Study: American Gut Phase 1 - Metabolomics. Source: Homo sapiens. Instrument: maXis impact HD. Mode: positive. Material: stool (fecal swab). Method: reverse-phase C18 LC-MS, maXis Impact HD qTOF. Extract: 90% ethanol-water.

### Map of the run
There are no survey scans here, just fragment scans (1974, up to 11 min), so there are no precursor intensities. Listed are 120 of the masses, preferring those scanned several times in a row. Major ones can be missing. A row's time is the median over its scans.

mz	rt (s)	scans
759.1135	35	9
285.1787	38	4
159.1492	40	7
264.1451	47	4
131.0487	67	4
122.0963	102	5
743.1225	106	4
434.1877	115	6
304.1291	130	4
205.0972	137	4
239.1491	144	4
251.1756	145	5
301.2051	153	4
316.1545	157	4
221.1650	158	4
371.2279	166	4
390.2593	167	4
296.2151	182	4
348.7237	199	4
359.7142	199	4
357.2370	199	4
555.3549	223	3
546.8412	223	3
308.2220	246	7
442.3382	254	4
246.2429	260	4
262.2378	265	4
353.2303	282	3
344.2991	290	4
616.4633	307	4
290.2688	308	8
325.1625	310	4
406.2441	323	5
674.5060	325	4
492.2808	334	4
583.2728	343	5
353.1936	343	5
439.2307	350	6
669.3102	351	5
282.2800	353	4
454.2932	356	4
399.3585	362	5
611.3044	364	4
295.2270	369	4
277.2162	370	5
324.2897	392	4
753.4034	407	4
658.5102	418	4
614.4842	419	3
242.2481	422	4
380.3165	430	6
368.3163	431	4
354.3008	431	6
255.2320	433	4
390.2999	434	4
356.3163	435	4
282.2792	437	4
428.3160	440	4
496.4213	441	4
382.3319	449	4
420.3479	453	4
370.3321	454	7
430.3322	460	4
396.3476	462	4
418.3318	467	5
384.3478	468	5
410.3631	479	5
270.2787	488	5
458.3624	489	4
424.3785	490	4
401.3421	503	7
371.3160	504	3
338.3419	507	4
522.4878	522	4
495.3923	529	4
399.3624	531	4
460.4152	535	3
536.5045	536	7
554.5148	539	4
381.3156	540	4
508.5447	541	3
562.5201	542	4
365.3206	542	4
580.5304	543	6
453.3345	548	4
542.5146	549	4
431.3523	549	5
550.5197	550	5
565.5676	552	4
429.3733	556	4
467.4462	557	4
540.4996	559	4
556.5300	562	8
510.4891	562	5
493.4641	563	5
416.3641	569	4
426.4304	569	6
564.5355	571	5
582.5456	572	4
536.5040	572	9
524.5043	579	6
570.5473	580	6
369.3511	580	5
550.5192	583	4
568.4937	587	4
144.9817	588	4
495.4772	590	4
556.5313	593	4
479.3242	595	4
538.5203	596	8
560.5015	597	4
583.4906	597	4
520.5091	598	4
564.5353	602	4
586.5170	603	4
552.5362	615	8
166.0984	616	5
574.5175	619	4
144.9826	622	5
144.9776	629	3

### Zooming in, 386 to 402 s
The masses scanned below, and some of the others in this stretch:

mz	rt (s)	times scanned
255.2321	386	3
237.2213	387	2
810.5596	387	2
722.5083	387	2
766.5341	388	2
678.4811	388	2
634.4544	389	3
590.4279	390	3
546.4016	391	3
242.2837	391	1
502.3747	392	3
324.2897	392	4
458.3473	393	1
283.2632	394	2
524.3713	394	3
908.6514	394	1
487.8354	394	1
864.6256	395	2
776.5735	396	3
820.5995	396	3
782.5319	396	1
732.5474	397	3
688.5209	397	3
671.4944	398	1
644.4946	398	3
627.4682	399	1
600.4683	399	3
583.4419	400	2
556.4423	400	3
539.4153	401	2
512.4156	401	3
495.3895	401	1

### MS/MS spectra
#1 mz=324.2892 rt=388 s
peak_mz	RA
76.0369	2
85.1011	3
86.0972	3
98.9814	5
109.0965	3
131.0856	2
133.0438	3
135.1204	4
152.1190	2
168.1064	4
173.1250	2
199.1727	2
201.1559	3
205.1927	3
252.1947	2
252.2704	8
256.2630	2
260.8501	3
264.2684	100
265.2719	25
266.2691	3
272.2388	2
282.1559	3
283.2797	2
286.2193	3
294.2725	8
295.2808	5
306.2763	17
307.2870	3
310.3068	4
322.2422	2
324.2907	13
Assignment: Composition C20H38NO2+; not identified further. This scan alone may not settle the call.
Peak formulas, by exact mass: 324.2907: C20H38NO2+ precursor | 264.2684: C18H34N+ (C2H4O2 lost)

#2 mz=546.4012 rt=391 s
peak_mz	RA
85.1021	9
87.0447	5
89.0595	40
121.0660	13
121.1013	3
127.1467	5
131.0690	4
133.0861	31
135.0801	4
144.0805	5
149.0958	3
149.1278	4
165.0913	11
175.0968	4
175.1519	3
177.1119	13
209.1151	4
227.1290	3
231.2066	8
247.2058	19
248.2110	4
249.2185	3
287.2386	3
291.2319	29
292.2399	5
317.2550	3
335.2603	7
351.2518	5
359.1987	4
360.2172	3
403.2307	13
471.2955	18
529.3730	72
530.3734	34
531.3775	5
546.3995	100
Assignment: C29H56NO8+; most likely C29H52O8 as [M+NH4]+. No structure assigned.
Peak formulas, by exact mass: 546.3995: C29H56NO8+ precursor | 529.3730: C29H53O8+ (NH3 lost) | 403.2307: C20H35O8+ | 291.2319: C19H31O2+ | 247.2058: C17H27O+ | 175.0968: C8H15O4+ | 165.0913: C10H13O2+ | 135.0801: C9H11O+ | 121.1013: C9H13+ | 87.0447: C4H7O2+
Chance of each structure for C29H52O8 [M+NH4]+: CCCCCCC(C)(C)c1ccc(OCCOCCOCCOCCOCCOCCOCCO)cc1: 0.21 | CCCCCCCCCc1ccc(OCCOCCOCCOCCOCCOCCOCCO)cc1: 0.12 | none of these: 0.67

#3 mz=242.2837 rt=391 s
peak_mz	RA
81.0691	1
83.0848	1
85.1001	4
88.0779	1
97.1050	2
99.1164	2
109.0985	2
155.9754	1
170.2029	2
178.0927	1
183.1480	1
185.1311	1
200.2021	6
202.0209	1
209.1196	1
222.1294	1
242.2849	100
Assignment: Composition C16H36N+; not identified further. This scan alone may not settle the call.

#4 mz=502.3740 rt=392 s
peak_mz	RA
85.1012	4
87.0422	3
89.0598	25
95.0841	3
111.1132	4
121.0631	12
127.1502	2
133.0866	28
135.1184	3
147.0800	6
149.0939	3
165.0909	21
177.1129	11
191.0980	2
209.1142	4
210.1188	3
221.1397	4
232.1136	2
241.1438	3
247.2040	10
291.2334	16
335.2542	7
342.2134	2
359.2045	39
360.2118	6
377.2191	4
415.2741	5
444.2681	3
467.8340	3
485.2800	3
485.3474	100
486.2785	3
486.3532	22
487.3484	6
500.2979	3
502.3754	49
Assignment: C27H52NO7+; most likely C27H48O7 as [M+NH4]+. No structure assigned. Likely class: Benzene and substituted derivatives.
Peak formulas, by exact mass: 502.3754: C27H52NO7+ precursor | 485.3474: C27H49O7+ (NH3 lost) | 359.2045: C18H31O7+ | 165.0909: C10H13O2+ | 147.0800: C10H11O+ | 85.1012: C6H13+
Chance of each structure for C27H48O7 [M+NH4]+: CCCCCCC(C)(C)c1ccc(OCCOCCOCCOCCOCCOCCO)cc1: 0.13 | CCCCCCCCCc1ccc(OCCOCCOCCOCCOCCOCCO)cc1: 0.12 | none of these: 0.75

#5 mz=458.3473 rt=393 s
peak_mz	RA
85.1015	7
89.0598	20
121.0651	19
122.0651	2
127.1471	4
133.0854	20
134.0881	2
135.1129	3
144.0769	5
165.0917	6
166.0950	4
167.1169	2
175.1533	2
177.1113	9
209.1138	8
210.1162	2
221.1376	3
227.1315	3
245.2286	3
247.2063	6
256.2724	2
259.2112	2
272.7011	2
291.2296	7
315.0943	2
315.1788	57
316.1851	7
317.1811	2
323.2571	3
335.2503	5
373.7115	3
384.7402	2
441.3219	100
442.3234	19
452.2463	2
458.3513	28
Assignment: C25H48NO6+; most likely C25H44O6 as [M+NH4]+. No structure assigned. Likely class: Benzene and substituted derivatives.
Peak formulas, by exact mass: 458.3513: C25H48NO6+ precursor | 441.3219: C25H45O6+ (NH3 lost) | 315.1788: C16H27O6+ | 247.2063: C17H27O+ | 165.0917: C10H13O2+ | 127.1471: C9H19+ | 121.0651: C8H9O+ | 85.1015: C6H13+
Chance of each structure for C25H44O6 [M+NH4]+: CCCCCCC(C)(C)c1ccc(OCCOCCOCCOCCOCCO)cc1: 0.50 | CCCCCCCCCc1ccc(OCCOCCOCCOCCOCCO)cc1: 0.06 | CCC(C)CCC(CC)c1ccc(OCCOCCOCCOCCOCCO)cc1: 0.04 | CCCCCC(C)(CC)c1ccc(OCCOCCOCCOCCOCCO)cc1: 0.04 | none of these: 0.36

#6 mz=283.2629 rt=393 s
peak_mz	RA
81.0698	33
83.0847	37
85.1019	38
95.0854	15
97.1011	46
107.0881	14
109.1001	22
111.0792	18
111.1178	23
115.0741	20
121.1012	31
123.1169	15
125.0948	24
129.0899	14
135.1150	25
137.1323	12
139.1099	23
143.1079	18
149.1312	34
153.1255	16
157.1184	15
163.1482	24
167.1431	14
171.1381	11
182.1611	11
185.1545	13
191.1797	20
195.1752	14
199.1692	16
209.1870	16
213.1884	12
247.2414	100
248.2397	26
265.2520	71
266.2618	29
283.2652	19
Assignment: Composition C18H35O2+; not identified further. This scan alone may not settle the call.
Peak formulas, by exact mass: 283.2652: C18H35O2+ precursor | 265.2520: C18H33O+ (H2O lost) | 247.2414: C18H31+ (2 H2O lost) | 199.1692: C12H23O2+ (C6H12 lost) | 171.1381: C10H19O2+ | 167.1431: C11H19O+ | 137.1323: C10H17+ | 129.0899: C7H13O2+ | 123.1169: C9H15+ | 121.1012: C9H13+ | 109.1001: C8H13+ | 97.1011: C7H13+ | 95.0854: C7H11+ | 85.1019: C6H13+ | 83.0847: C6H11+ | 81.0698: C6H9+

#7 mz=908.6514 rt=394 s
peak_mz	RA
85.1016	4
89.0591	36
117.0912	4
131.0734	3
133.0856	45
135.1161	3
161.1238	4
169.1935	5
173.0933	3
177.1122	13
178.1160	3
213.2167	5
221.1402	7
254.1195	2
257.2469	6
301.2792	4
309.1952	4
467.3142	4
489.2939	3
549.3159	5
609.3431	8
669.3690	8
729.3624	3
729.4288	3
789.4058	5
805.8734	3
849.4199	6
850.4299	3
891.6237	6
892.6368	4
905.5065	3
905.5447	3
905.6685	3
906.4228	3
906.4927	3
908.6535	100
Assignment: C44H94NO17+; most likely C44H90O17 as [M+NH4]+. No structure assigned.
Peak formulas, by exact mass: 908.6535: C44H94NO17+ precursor | 891.6237: C44H91O17+ (NH3 lost) | 467.3142: C30H43O4+ | 257.2469: C16H33O2+ | 221.1402: C13H19NO2+• | 177.1122: C8H17O4+ | 135.1161: C10H15+ | 133.0856: C6H13O3+ | 117.0912: C6H13O2+ | 89.0591: C4H9O2+ | 85.1016: C6H13+
Chance of each structure for C44H90O17 [M+NH4]+: CCCCCCCCCCCCOCCOCCOCCOCCOCCOCCOCCOCCOCCOCCOCCOCCOCCOCCOCCOCCO: 0.46 | none of these: 0.54

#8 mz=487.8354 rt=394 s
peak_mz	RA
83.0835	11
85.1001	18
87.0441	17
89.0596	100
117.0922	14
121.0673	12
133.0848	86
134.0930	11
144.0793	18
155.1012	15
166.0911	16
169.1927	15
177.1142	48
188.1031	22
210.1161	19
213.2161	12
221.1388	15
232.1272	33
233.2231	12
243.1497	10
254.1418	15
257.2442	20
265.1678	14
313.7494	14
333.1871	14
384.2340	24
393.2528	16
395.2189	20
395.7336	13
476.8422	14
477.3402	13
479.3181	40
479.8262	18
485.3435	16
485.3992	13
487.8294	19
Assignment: By mass alone: 89.0596 C4H9O2+, 87.0441 C4H7O2+.

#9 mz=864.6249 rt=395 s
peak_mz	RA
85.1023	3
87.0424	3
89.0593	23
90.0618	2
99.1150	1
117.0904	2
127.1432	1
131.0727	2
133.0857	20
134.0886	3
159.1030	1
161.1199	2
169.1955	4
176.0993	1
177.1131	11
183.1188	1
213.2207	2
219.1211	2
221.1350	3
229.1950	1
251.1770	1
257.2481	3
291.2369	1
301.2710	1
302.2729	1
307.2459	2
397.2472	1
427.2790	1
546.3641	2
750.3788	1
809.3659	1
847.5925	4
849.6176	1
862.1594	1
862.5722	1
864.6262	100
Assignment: C42H90NO16+; most likely C42H86O16 as [M+NH4]+. No structure assigned.
Peak formulas, by exact mass: 864.6262: C42H90NO16+ precursor | 257.2481: C16H33O2+ | 229.1950: C17H25+ | 213.2207: C14H29O+ | 169.1955: C12H25+ | 133.0857: C6H13O3+ | 117.0904: C6H13O2+ | 89.0593: C4H9O2+

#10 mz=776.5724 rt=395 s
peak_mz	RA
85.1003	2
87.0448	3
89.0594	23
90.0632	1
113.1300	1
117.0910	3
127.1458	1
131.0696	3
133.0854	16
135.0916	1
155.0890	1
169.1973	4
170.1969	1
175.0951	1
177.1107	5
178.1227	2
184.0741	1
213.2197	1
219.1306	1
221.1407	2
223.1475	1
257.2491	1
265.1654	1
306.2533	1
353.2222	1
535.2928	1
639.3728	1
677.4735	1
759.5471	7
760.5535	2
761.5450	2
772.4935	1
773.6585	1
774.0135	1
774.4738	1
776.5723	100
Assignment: Tentatively CCCCCCCCCCCCOCCOCCOCCOCCOCCOCCOCCOCCOCCOCCOCCOCCOCCO or a related isomer (C38H78O14, [M+NH4]+). Likely class: Organooxygen compounds.
Peak formulas, by exact mass: 776.5723: C38H82NO14+ precursor | 759.5471: C38H79O14+ (NH3 lost) | 178.1227: C11H16NO+ | 133.0854: C6H13O3+ | 131.0696: C6H11O3+ | 117.0910: C6H13O2+ | 89.0594: C4H9O2+ | 87.0448: C4H7O2+ | 85.1003: C6H13+
Chance of each structure for C38H78O14 [M+NH4]+: CCCCCCCCCCCCOCCOCCOCCOCCOCCOCCOCCOCCOCCOCCOCCOCCOCCO: 0.37 | none of these: 0.63

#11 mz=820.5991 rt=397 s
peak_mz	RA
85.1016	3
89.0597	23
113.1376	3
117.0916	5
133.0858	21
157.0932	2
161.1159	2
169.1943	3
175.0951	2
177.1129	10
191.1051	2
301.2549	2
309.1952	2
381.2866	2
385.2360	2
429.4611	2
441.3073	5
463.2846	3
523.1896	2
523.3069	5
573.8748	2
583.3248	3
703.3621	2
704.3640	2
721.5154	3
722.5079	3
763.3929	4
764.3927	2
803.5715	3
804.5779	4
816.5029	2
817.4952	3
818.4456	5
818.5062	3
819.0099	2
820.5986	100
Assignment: Ion formula probably C40H86NO15+.
Peak formulas, by exact mass: 820.5986: C40H86NO15+ precursor | 803.5715: C40H83O15+ (NH3 lost) | 441.3073: C24H43NO6+• | 385.2360: C24H33O4+ | 177.1129: C8H17O4+ | 169.1943: C12H25+ | 133.0858: C6H13O3+ | 117.0916: C6H13O2+ | 89.0597: C4H9O2+ | 85.1016: C6H13+

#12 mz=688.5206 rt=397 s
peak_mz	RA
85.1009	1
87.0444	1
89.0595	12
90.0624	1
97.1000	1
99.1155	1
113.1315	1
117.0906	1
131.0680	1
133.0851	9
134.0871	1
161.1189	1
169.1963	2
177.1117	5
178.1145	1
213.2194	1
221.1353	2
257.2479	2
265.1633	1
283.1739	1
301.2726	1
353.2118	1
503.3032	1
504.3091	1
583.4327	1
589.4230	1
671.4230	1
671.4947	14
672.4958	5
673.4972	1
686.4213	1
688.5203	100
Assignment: C34H74NO12+; most likely C34H70O12 as [M+NH4]+. No structure assigned. Likely class: Organooxygen compounds.
Peak formulas, by exact mass: 688.5203: C34H74NO12+ precursor | 671.4947: C34H71O12+ (NH3 lost) | 301.2726: C18H37O3+ | 283.1739: C12H27O7+ | 265.1633: C12H25O6+ | 257.2479: C16H33O2+ | 177.1117: C8H17O4+ | 133.0851: C6H13O3+ | 117.0906: C6H13O2+ | 113.1315: C8H17+ | 89.0595: C4H9O2+ | 87.0444: C4H7O2+ | 85.1009: C6H13+
Chance of each structure for C34H70O12 [M+NH4]+: CCCCCCCCCCCCOCCOCCOCCOCCOCCOCCOCCOCCOCCOCCOCCO: 0.48 | none of these: 0.52

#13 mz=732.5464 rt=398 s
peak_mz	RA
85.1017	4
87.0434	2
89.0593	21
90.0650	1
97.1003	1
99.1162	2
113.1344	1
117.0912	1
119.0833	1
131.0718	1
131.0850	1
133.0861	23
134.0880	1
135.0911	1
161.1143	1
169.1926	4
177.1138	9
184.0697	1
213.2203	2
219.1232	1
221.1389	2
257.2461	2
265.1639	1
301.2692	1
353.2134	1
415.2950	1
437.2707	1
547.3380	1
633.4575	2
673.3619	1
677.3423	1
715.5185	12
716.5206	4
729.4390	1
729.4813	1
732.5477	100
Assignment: Composition C36H78NO13+; not identified further. Likely class: Organooxygen compounds.
Peak formulas, by exact mass: 732.5477: C36H78NO13+ precursor | 715.5185: C36H75O13+ (NH3 lost) | 633.4575: C34H65O10+ | 265.1639: C12H25O6+ | 257.2461: C16H33O2+ | 221.1389: C10H21O5+ | 219.1232: C10H19O5+ | 213.2203: C14H29O+ | 177.1138: C11H15NO+• | 133.0861: C6H13O3+ | 117.0912: C6H13O2+ | 99.1162: C7H15+ | 97.1003: C7H13+ | 89.0593: C4H9O2+ | 87.0434: C4H7O2+ | 85.1017: C6H13+

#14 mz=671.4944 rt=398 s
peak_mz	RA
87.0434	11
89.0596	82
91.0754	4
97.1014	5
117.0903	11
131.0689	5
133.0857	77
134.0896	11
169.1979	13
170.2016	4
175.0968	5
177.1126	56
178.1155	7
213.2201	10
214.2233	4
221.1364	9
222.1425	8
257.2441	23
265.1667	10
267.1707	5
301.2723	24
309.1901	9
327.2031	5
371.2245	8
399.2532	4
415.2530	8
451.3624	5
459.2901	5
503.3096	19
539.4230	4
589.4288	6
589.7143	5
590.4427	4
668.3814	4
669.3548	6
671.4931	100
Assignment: Elutes with scan 12, and the two masses fit one molecule, C34H70O12, as [M+NH4]+ there and [M+H]+ here. So this ion is probably C34H71O12+.
Peak formulas, by exact mass: 671.4931: C34H71O12+ precursor | 589.4288: C32H61O9+ | 451.3624: C24H51O7+ | 415.2530: C18H39O10+ | 309.1901: C14H29O7+ | 301.2723: C18H37O3+ | 213.2201: C14H29O+ | 177.1126: C8H17O4+ | 175.0968: C8H15O4+ | 133.0857: C6H13O3+ | 117.0903: C6H13O2+ | 97.1014: C7H13+ | 91.0754: C4H11O2+ | 89.0596: C4H9O2+ | 87.0434: C4H7O2+
Chance of each structure for C34H70O12 [M+H]+: CCCCCCCCCCCCOCCOCCOCCOCCOCCOCCOCCOCCOCCOCCOCCO: 0.45 | none of these: 0.55

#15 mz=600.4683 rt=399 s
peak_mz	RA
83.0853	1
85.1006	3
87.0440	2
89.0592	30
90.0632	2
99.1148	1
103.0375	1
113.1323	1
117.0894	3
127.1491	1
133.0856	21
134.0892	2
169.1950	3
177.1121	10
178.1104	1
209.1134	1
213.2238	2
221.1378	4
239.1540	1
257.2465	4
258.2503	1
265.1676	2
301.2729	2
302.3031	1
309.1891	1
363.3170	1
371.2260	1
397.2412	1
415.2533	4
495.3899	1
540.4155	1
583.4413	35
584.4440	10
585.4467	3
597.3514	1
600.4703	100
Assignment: Tentatively Polidocanol, CCCCCCCCCCCCOCCOCCOCCOCCOCCOCCOCCOCCOCCO or a related isomer (C30H62O10, [M+NH4]+). Likely class: Organooxygen compounds.
Peak formulas, by exact mass: 600.4703: C30H66NO10+ precursor | 583.4413: C30H63O10+ (NH3 lost) | 415.2533: C18H39O10+ | 301.2729: C18H37O3+ | 257.2465: C16H33O2+ | 221.1378: C10H21O5+ | 177.1121: C8H17O4+ | 169.1950: C12H25+ | 133.0856: C6H13O3+ | 89.0592: C4H9O2+ | 87.0440: C4H7O2+ | 85.1006: C6H13+

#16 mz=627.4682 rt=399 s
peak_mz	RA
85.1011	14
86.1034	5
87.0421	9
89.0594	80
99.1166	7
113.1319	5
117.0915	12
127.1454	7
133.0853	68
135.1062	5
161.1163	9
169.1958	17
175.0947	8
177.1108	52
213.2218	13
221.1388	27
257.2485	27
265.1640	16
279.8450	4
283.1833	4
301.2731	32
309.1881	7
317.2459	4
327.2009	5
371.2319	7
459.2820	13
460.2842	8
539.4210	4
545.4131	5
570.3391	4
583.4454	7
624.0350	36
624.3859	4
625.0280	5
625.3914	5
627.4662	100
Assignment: C32H67O11+; most likely C32H66O11 as [M+H]+. No structure assigned. Likely class: Organooxygen compounds.
Peak formulas, by exact mass: 627.4662: C32H67O11+ precursor | 327.2009: C14H31O8+ | 317.2459: C21H33O2+ | 301.2731: C18H37O3+ | 265.1640: C12H25O6+ | 221.1388: C10H21O5+ | 213.2218: C14H29O+ | 169.1958: C12H25+ | 161.1163: C8H17O3+ | 133.0853: C6H13O3+ | 117.0915: C6H13O2+ | 113.1319: C8H17+ | 99.1166: C7H15+ | 89.0594: C4H9O2+ | 85.1011: C6H13+
Chance of each structure for C32H66O11 [M+H]+: CCCCCCCCCCCCOCCOCCOCCOCCOCCOCCOCCOCCOCCOCCO: 0.46 | none of these: 0.54

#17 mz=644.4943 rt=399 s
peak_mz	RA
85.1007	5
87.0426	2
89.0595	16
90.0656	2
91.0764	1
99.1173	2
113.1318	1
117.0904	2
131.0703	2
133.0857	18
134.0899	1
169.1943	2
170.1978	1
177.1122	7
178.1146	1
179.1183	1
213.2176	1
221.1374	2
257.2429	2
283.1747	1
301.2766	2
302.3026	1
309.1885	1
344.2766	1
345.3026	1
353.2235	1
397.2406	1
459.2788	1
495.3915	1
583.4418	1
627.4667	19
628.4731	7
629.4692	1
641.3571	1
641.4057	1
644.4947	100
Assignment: Elutes with scan 16, and the two masses fit one molecule, C32H66O11, as [M+H]+ there and [M+NH4]+ here. Tentatively CCCCCCCCCCCCOCCOCCOCCOCCOCCOCCOCCOCCOCCOCCO or a related isomer (C32H66O11, [M+NH4]+). Likely class: Organooxygen compounds.
Peak formulas, by exact mass: 644.4947: C32H70NO11+ precursor | 627.4667: C32H67O11+ (NH3 lost) | 583.4418: C30H63O10+ (C2H7NO lost) | 459.2788: C20H43O11+ | 301.2766: C21H35N+• | 221.1374: C10H21O5+ | 177.1122: C8H17O4+ | 169.1943: C12H25+ | 133.0857: C6H13O3+ | 131.0703: C6H11O3+ | 117.0904: C6H13O2+ | 113.1318: C8H17+ | 99.1173: C7H15+ | 89.0595: C4H9O2+ | 85.1007: C6H13+

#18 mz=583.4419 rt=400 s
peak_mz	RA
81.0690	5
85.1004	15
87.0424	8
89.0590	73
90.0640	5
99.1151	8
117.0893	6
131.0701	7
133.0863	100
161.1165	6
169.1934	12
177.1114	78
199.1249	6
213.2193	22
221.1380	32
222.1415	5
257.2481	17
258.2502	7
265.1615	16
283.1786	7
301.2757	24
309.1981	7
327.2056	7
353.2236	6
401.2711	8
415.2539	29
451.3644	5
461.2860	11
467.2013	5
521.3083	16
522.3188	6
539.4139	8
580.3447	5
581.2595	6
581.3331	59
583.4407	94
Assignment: Appears at about the same time as scan 15, and together they fit one molecule, C30H62O10, as [M+NH4]+ there and [M+H]+ here. [M+H]+ of C30H62O10: Polidocanol, CCCCCCCCCCCCOCCOCCOCCOCCOCCOCCOCCOCCOCCO, or an isomer much like it. Likely class: Organooxygen compounds.
Peak formulas, by exact mass: 583.4407: C30H63O10+ precursor | 539.4139: C28H59O9+ (C2H4O lost) | 415.2539: C18H39O10+ | 257.2481: C16H33O2+ | 221.1380: C10H21O5+ | 177.1114: C8H17O4+ | 161.1165: C8H17O3+ | 133.0863: C6H13O3+ | 131.0701: C6H11O3+ | 89.0590: C4H9O2+ | 85.1004: C6H13+ | 81.0690: C6H9+
Chance of each structure for C30H62O10 [M+H]+: Polidocanol, CCCCCCCCCCCCOCCOCCOCCOCCOCCOCCOCCOCCOCCO: 0.48 | none of these: 0.52

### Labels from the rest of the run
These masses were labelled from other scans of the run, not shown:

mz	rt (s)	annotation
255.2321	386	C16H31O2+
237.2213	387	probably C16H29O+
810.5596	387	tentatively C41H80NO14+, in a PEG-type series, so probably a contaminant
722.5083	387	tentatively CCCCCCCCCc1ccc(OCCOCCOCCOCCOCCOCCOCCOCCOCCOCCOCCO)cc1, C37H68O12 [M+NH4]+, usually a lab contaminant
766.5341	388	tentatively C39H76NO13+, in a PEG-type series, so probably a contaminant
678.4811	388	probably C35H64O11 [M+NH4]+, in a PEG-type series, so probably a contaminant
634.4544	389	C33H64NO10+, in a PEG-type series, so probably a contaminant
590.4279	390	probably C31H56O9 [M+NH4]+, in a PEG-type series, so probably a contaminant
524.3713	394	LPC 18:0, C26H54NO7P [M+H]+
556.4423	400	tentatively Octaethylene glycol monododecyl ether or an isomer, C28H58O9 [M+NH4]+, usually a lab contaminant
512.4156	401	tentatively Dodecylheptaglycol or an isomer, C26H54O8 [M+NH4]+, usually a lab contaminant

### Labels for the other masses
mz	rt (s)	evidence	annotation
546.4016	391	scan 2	probably C29H52O8 [M+NH4]+, in a PEG-type series, so probably a contaminant
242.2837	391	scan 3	probably C16H36N+
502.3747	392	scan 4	probably C27H48O7 [M+NH4]+, in a PEG-type series, so probably a contaminant
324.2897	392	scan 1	probably C20H38NO2+
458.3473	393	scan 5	probably C25H44O6 [M+NH4]+, in a PEG-type series, so probably a contaminant
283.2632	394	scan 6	probably C18H35O2+
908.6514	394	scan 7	probably C44H90O17 [M+NH4]+, in a PEG-type series, so probably a contaminant
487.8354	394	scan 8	no label
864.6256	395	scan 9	probably C42H86O16 [M+NH4]+, in a PEG-type series, so probably a contaminant
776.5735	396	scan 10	tentatively CCCCCCCCCCCCOCCOCCOCCOCCOCCOCCOCCOCCOCCOCCOCCOCCOCCO or an isomer, C38H78O14 [M+NH4]+, usually a lab contaminant
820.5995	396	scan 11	tentatively C40H86NO15+, in a PEG-type series, so probably a contaminant
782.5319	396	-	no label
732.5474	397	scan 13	C36H78NO13+, in a PEG-type series, so probably a contaminant
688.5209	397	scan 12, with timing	probably [M+NH4]+ of the molecule that gives 671.4944 (C34H70O12), in a PEG-type series, so probably a contaminant
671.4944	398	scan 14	probably C34H70O12 [M+H]+, in a PEG-type series, so probably a contaminant
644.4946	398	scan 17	tentatively CCCCCCCCCCCCOCCOCCOCCOCCOCCOCCOCCOCCOCCOCCO or an isomer, C32H66O11 [M+NH4]+, usually a lab contaminant
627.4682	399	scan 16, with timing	probably [M+H]+ of the molecule that gives 644.4946 (tentatively CCCCCCCCCCCCOCCOCCOCCOCCOCCOCCOCCOCCOCCOCCO or an isomer), usually a lab contaminant
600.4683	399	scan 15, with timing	probably [M+NH4]+ of the molecule that gives 583.4419 (Polidocanol or an isomer), usually a lab contaminant
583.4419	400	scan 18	Polidocanol or an isomer, C30H62O10 [M+H]+, usually a lab contaminant
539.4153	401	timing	probably [M+H]+ of the molecule that gives 556.4423 (tentatively Octaethylene glycol monododecyl ether or an isomer), usually a lab contaminant
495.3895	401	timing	probably [M+H]+ of the molecule that gives 512.4156 (tentatively Dodecylheptaglycol or an isomer), usually a lab contaminant

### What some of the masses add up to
- At 398 s, 2 masses probably come from one molecule, C34H70O12, in a PEG-type series, so probably a contaminant: 671.4944 [M+H]+ and 688.5209 [M+NH4]+.
- At 398 s, 2 masses probably come from one molecule, tentatively CCCCCCCCCCCCOCCOCCOCCOCCOCCOCCOCCOCCOCCOCCO or an isomer (C32H66O11), usually a lab contaminant: 644.4946 [M+NH4]+ and 627.4682 [M+H]+.
- At 400 s, 2 masses probably come from one molecule, Polidocanol or an isomer (C30H62O10), usually a lab contaminant: 583.4419 [M+H]+ and 600.4683 [M+NH4]+.
- At 400 s, 2 masses probably come from one molecule, tentatively Octaethylene glycol monododecyl ether or an isomer (C28H58O9), usually a lab contaminant: 556.4423 [M+NH4]+ and 539.4153 [M+H]+.
- At 401 s, 2 masses probably come from one molecule, tentatively Dodecylheptaglycol or an isomer (C26H54O8), usually a lab contaminant: 512.4156 [M+NH4]+ and 495.3895 [M+H]+.